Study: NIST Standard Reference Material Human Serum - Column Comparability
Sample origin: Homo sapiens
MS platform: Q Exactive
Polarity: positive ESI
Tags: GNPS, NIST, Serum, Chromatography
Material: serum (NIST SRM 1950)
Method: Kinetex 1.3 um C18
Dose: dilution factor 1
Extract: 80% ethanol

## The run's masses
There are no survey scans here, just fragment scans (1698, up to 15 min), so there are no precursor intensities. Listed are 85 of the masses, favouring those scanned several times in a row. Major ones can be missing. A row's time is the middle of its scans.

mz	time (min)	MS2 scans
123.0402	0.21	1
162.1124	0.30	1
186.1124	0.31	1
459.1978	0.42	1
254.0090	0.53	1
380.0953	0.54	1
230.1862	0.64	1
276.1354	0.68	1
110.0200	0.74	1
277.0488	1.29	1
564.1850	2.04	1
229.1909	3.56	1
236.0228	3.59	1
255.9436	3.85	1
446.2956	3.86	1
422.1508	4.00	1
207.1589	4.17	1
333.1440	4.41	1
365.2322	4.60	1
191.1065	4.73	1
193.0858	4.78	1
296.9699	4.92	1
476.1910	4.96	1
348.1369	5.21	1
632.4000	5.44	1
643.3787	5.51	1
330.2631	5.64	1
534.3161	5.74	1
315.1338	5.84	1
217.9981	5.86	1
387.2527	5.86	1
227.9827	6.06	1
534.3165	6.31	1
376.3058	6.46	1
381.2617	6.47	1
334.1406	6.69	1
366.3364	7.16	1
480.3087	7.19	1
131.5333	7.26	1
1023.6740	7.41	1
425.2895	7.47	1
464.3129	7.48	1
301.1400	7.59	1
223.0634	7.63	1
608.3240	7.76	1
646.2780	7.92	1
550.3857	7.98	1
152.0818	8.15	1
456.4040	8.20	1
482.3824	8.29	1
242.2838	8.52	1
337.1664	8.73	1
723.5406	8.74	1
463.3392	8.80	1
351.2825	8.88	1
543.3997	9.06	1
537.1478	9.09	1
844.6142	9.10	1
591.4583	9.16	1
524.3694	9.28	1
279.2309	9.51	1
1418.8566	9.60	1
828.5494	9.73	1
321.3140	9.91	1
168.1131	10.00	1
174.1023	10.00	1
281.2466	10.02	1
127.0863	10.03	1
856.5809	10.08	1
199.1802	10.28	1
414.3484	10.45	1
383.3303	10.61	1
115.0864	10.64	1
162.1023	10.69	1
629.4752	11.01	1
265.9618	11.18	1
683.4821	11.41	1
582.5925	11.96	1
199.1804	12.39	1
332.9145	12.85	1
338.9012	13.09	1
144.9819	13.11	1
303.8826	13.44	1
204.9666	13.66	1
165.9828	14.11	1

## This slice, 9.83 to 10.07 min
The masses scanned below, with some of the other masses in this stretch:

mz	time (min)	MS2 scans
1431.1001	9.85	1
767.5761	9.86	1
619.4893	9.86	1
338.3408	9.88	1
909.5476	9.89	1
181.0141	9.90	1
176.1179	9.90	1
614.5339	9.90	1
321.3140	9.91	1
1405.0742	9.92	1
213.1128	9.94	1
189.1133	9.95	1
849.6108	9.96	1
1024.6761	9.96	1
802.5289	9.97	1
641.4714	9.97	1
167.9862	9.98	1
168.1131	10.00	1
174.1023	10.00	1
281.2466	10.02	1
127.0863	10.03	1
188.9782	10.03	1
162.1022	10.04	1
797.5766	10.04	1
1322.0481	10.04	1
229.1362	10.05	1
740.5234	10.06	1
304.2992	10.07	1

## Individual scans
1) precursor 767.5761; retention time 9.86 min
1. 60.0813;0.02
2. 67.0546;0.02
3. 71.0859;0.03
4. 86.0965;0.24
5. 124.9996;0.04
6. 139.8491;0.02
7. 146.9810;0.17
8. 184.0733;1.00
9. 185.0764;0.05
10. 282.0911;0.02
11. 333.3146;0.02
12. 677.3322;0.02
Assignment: Best ion formula, uncertain: C44H81NO7P+. Estimated probability 0.84. Class: Glycerophospholipids. What was isolated is the M+1 isotope of that ion.

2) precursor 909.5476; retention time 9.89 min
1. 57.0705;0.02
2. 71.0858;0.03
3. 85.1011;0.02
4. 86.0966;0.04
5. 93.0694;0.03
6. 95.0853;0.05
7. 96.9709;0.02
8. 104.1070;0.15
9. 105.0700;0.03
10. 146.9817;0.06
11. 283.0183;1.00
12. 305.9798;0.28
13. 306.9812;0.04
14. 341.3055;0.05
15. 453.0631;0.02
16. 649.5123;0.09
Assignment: A weak lead: PI 38:4, C47H83O13P, [M+Na]+. Another ion of the same compound would help confirm this. Estimated probability 0.66.
Assigned peaks:
  m/z 95.0853 C7H11+
  m/z 146.9817 C2H5NaO4P+
  m/z 283.0183 C6H13NaO9P+
  m/z 341.3055 C21H41O3+

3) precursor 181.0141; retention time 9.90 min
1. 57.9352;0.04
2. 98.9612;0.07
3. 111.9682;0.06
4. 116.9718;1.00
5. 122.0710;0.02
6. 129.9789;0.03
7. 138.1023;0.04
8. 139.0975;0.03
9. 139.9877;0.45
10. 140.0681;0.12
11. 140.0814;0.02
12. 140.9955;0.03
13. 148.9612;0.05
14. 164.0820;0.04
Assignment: Reads as inorganic or metal-containing ion. Estimated probability 0.80.

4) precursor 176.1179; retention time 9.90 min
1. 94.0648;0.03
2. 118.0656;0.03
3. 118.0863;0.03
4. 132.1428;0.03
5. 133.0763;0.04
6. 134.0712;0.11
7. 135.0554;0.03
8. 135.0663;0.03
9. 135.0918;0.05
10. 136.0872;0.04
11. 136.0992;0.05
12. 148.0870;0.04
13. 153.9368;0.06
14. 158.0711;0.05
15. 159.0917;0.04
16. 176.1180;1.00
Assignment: Best ion formula, uncertain: C10H14N3+. Estimated probability 0.78.
Assigned peaks:
  m/z 94.0648 C6H8N+ loss of C4H6N2
  m/z 118.0656 C8H8N+ loss of C2H6N2
  m/z 133.0763 C8H9N2+ loss of C2H5N
  m/z 134.0712 C7H8N3+ loss of C3H6
  m/z 135.0918 C8H11N2+ loss of C2H3N
  m/z 136.0872 C7H10N3+ loss of C3H4
  m/z 136.0992 C8H12N2+•
  m/z 148.0870 C8H10N3+ loss of C2H4
  m/z 159.0917 C10H11N2+ loss of NH3
  m/z 176.1180 C10H14N3+ precursor

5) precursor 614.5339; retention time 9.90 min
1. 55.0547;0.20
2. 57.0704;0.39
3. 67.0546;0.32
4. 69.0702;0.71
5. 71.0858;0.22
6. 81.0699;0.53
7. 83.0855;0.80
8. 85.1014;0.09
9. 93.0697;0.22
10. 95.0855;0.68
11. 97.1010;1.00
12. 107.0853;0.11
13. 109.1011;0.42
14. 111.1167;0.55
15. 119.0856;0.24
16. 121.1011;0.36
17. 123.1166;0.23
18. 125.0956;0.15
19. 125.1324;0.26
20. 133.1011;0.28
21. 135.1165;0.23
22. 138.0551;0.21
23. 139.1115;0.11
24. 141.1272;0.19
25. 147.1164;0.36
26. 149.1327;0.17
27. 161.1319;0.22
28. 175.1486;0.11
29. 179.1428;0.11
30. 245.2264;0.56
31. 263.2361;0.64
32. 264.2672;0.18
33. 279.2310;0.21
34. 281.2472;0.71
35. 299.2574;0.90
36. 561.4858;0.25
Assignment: Best ion formula, uncertain: C36H72NO6+. Estimated probability 0.62.
Assigned peaks:
  m/z 55.0547 C4H7+
  m/z 57.0704 C4H9+
  m/z 67.0546 C5H7+
  m/z 69.0702 C5H9+
  m/z 71.0858 C5H11+
  m/z 81.0699 C6H9+
  m/z 83.0855 C6H11+
  m/z 85.1014 C6H13+
  m/z 93.0697 C7H9+
  m/z 95.0855 C7H11+
  m/z 97.1010 C7H13+
  m/z 107.0853 C8H11+
  m/z 109.1011 C8H13+
  m/z 111.1167 C8H15+
  m/z 119.0856 C9H11+
  m/z 121.1011 C9H13+
  m/z 123.1166 C9H15+
  m/z 125.0956 C8H13O+
  m/z 125.1324 C9H17+
  m/z 133.1011 C10H13+
  m/z 135.1165 C10H15+
  m/z 139.1115 C9H15O+
  m/z 141.1272 C9H17O+
  m/z 147.1164 C11H15+
  m/z 149.1327 C11H17+
  m/z 161.1319 C12H17+
  m/z 175.1486 C13H19+
  m/z 179.1428 C12H19O+
  m/z 245.2264 C18H29+
  m/z 263.2361 C18H31O+
  m/z 264.2672 C18H34N+
  m/z 279.2310 C18H31O2+
  m/z 281.2472 C18H33O2+
  m/z 299.2574 C18H35O3+
  m/z 561.4858 C36H65O4+ loss of 2 H2O + NH3

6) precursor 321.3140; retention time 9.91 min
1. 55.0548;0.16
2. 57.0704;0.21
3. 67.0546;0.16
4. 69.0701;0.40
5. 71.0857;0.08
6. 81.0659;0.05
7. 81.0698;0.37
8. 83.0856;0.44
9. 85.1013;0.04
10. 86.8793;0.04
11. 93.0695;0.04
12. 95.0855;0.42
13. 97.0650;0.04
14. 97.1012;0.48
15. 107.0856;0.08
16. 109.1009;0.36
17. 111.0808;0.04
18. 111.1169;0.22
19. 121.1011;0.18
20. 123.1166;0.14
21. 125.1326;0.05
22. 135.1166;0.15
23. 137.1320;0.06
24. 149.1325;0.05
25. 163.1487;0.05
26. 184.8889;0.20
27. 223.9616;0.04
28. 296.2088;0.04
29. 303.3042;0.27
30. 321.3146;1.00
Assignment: The ion is C22H41O+. Estimated probability 1.00. Class: Fatty Acyls.
Assigned peaks:
  m/z 55.0548 C4H7+
  m/z 57.0704 C4H9+
  m/z 67.0546 C5H7+
  m/z 69.0701 C5H9+
  m/z 71.0857 C5H11+
  m/z 81.0698 C6H9+
  m/z 83.0856 C6H11+
  m/z 85.1013 C6H13+
  m/z 93.0695 C7H9+
  m/z 95.0855 C7H11+
  m/z 97.0650 C6H9O+
  m/z 97.1012 C7H13+
  m/z 107.0856 C8H11+
  m/z 109.1009 C8H13+
  m/z 111.0808 C7H11O+
  m/z 111.1169 C8H15+
  m/z 121.1011 C9H13+
  m/z 123.1166 C9H15+
  m/z 125.1326 C9H17+
  m/z 135.1166 C10H15+
  m/z 137.1320 C10H17+
  m/z 149.1325 C11H17+
  m/z 163.1487 C12H19+
  m/z 303.3042 C22H39+ loss of H2O
  m/z 321.3146 C22H41O+ precursor

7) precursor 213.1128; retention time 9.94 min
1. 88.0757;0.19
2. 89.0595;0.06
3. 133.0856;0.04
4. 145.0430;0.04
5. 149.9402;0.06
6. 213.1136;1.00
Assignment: Small ions: 89.0595 C4H9O2+, 88.0757 C4H10NO+. Formula: undetermined. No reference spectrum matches.

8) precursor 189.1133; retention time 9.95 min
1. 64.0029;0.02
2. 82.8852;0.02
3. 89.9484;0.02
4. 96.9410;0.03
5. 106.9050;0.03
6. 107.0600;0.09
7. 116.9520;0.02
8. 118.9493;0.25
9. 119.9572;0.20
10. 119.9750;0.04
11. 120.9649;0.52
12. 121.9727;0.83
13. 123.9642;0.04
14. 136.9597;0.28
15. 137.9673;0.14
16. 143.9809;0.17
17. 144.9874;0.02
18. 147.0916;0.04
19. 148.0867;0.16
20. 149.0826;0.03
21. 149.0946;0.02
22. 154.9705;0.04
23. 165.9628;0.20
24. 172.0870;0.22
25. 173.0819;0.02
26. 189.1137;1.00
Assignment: Reads as inorganic or metal-containing ion. Estimated probability 0.80.

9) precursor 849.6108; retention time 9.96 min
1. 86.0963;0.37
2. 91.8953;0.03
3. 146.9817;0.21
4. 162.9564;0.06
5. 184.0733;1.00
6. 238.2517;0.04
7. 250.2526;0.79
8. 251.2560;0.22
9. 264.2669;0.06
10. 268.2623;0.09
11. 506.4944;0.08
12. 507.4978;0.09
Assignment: C48H86N2O8P+; most likely C48H82NO8P as [M+NH4]+. No structure assigned. Estimated probability 0.78. Class: Glycerophospholipids.
Assigned peaks:
  m/z 86.0963 C5H12N+
  m/z 184.0733 C5H15NO4P+
  m/z 238.2517 C16H32N+
  m/z 250.2526 C17H32N+
  m/z 268.2623 C17H34NO+
  m/z 506.4944 C33H64NO2+

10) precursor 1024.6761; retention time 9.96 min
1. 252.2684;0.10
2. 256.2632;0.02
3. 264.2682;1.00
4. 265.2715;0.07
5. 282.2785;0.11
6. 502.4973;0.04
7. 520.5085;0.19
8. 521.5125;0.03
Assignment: C52H98NO18+; most likely C52H97NO18 as [M+H]+. No structure assigned. Estimated probability 0.98. Class: Sphingolipids.
Candidates for C52H97NO18 [M+H]+, with the chance of each:
  29% CCCCCCCCCCCCCC=CC(O)C(COC1OC(CO)C(OC2OC(CO)C(OC3OC(CO)C(O)C(O)C3O)C(O)C2O)C(O)C1O)NC(=O)CCCCCCCCCCCCCCC
  9% iGb3Cer d18:1/16:0, CCCCCCCCCCCCCC=CC(O)C(COC1OC(CO)C(OC2OC(CO)C(O)C(OC3OC(CO)C(O)C(O)C3O)C2O)C(O)C1O)NC(=O)CCCCCCCCCCCCCCC
  5% CCCCCCCCCCCCCC=CC(O)C(COC1OC(COC2OC(COC3OC(CO)C(O)C(O)C3O)C(O)C(O)C2O)C(O)C(O)C1O)NC(=O)CCCCCCCCCCCCCCC
  57% other
Assigned peaks:
  m/z 252.2684 C17H34N+
  m/z 264.2682 C18H34N+
  m/z 282.2785 C18H36NO+
  m/z 502.4973 C34H64NO+

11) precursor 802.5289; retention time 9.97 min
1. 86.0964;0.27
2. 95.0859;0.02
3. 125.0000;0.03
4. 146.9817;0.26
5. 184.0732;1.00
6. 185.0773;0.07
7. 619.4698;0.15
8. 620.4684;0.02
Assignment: Best ion formula, uncertain: C44H78NNaO8P+. Estimated probability 0.87. Class: Glycerophospholipids.
Assigned peaks:
  m/z 86.0964 C5H12N+
  m/z 146.9817 C2H5NaO4P+

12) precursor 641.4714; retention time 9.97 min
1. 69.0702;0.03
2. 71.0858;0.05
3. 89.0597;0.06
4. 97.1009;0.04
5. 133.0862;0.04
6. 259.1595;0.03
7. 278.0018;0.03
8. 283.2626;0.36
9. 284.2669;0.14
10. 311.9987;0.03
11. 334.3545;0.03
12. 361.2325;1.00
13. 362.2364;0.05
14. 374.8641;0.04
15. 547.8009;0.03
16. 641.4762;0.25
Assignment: Small ions: 89.0597 C4H9O2+, 71.0858 C5H11+. Formula: undetermined. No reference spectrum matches.

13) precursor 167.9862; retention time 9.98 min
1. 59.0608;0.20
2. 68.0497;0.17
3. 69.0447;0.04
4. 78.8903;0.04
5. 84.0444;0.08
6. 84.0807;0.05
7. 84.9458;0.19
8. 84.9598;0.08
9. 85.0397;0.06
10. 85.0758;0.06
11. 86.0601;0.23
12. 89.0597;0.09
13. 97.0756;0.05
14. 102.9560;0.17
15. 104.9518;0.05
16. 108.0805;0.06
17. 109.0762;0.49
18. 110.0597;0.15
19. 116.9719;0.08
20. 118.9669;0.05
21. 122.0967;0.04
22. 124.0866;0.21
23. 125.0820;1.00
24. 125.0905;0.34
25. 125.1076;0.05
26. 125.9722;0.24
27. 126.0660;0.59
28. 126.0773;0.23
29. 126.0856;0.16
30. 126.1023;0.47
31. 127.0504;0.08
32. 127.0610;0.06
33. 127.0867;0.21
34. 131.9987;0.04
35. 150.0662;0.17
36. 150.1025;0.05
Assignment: Formula: undetermined. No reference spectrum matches.

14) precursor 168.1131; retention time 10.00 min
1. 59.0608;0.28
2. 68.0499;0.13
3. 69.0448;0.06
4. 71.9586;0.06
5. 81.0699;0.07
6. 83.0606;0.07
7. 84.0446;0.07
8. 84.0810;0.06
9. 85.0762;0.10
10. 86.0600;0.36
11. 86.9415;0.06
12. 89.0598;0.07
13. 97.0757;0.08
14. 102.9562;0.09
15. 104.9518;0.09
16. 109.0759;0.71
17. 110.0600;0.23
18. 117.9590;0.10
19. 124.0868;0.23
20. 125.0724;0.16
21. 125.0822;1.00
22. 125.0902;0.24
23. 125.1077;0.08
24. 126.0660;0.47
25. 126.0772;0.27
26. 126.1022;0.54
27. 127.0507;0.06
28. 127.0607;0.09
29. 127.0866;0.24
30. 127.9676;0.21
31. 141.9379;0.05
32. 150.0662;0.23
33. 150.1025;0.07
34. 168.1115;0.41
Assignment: The ion is C8H14N3O+. Estimated probability 0.96.
Assigned peaks:
  m/z 59.0608 C2H7N2+
  m/z 68.0499 C4H6N+
  m/z 69.0448 C3H5N2+ loss of C5H9NO
  m/z 81.0699 C6H9+ loss of C2H5N3O
  m/z 83.0606 C4H7N2+ loss of C4H7NO
  m/z 84.0446 C4H6NO+ loss of C4H8N2
  m/z 84.0810 C5H10N+ loss of C3H4N2O
  m/z 85.0762 C4H9N2+ loss of C4H5NO
  m/z 86.0600 C4H8NO+ loss of C4H6N2
  m/z 97.0757 C5H9N2+ loss of C3H5NO
  m/z 109.0759 C6H9N2+ loss of C2H5NO
  m/z 110.0600 C6H8NO+ loss of C2H6N2
  m/z 124.0868 C6H10N3+ loss of C2H4O
  m/z 125.1077 C7H13N2+ loss of HNCO
  m/z 126.0660 C5H8N3O+ loss of C3H6
  m/z 126.1022 C6H12N3+ loss of C2H2O
  m/z 127.0866 C6H11N2O+ loss of C2H3N
  m/z 150.1025 C8H12N3+ loss of H2O
  m/z 168.1115 C8H14N3O+ precursor

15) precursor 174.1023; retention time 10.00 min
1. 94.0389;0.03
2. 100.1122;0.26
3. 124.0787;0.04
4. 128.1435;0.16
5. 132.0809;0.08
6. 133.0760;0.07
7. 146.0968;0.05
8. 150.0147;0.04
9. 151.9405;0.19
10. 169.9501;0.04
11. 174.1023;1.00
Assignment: Best ion formula, uncertain: C10H12N3+. Another ion of the same compound would help confirm this.

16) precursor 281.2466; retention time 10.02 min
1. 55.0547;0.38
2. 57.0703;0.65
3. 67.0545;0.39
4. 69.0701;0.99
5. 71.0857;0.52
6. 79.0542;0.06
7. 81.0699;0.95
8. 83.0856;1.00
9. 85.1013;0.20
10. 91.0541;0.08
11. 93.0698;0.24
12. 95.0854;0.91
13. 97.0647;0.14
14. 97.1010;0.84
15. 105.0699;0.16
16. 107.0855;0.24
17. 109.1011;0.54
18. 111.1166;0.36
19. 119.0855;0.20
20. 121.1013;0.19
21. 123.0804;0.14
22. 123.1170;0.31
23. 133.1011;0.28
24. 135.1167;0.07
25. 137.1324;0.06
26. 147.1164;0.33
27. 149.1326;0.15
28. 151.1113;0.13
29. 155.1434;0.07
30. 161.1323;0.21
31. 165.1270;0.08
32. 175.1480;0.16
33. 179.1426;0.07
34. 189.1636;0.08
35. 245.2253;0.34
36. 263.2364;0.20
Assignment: The ion is C18H33O2+. Estimated probability 1.00. Class: Fatty Acyls.
Assigned peaks:
  m/z 55.0547 C4H7+
  m/z 57.0703 C4H9+
  m/z 67.0545 C5H7+
  m/z 69.0701 C5H9+
  m/z 71.0857 C5H11+
  m/z 79.0542 C6H7+
  m/z 81.0699 C6H9+
  m/z 83.0856 C6H11+
  m/z 85.1013 C6H13+
  m/z 91.0541 C7H7+
  m/z 93.0698 C7H9+
  m/z 95.0854 C7H11+
  m/z 97.0647 C6H9O+
  m/z 97.1010 C7H13+
  m/z 105.0699 C8H9+
  m/z 107.0855 C8H11+
  m/z 109.1011 C8H13+
  m/z 111.1166 C8H15+
  m/z 119.0855 C9H11+
  m/z 121.1013 C9H13+
  m/z 123.0804 C8H11O+
  m/z 123.1170 C9H15+
  m/z 133.1011 C10H13+
  m/z 135.1167 C10H15+
  m/z 137.1324 C10H17+
  m/z 147.1164 C11H15+
  m/z 149.1326 C11H17+
  m/z 151.1113 C10H15O+
  m/z 155.1434 C10H19O+
  m/z 165.1270 C11H17O+
  m/z 179.1426 C12H19O+
  m/z 245.2253 C18H29+ loss of 2 H2O
  m/z 263.2364 C18H31O+ loss of H2O

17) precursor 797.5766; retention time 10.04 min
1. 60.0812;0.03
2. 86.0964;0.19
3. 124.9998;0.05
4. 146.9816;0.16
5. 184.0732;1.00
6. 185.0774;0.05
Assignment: Probably PC 36:5, C44H78NO8P, as [M+NH4]+. Estimated probability 0.72.
Assigned peaks:
  m/z 86.0964 C5H12N+
  m/z 124.9998 C2H6O4P+
  m/z 184.0732 C5H15NO4P+

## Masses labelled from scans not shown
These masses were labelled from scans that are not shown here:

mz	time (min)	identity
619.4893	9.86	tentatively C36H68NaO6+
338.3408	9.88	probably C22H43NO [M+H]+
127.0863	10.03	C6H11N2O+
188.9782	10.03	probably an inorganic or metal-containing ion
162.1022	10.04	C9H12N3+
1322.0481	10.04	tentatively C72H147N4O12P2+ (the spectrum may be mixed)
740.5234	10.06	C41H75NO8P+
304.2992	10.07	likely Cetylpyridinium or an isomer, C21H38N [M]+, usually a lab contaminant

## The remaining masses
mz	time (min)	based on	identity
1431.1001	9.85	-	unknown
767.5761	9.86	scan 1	perhaps an isotope peak of C44H81NO7P+
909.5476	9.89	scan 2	tentatively PI 38:4, C47H83O13P [M+Na]+
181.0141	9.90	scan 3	probably an inorganic or metal-containing ion
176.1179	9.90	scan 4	tentatively C10H14N3+
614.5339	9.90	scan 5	tentatively C36H72NO6+
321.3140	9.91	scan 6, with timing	probably [M+H-NH3]+ of the molecule that gives 338.3408 (C22H43NO)
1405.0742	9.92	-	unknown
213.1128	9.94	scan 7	unknown
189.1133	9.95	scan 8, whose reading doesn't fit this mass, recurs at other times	unknown (perhaps background, or a peak's tail)
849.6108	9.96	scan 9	probably C48H82NO8P [M+NH4]+
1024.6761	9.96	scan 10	probably C52H97NO18 [M+H]+
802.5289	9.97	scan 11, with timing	probably [M+Na]+ of the molecule that gives 797.5766 (likely PC 36:5)
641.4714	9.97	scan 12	unknown
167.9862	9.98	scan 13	unknown
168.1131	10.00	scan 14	C8H14N3O+
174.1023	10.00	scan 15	tentatively C10H12N3+
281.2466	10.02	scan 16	C18H33O2+
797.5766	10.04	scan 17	likely PC 36:5, C44H78NO8P [M+NH4]+
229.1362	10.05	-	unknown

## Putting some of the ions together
- At 9.88 min, 2 masses probably come from one molecule, C22H43NO: 338.3408 [M+H]+ and 321.3140 [M+H-NH3]+.
- At 10.04 min, 2 masses probably come from one molecule, likely PC 36:5 (C44H78NO8P): 797.5766 [M+NH4]+ and 802.5289 [M+Na]+.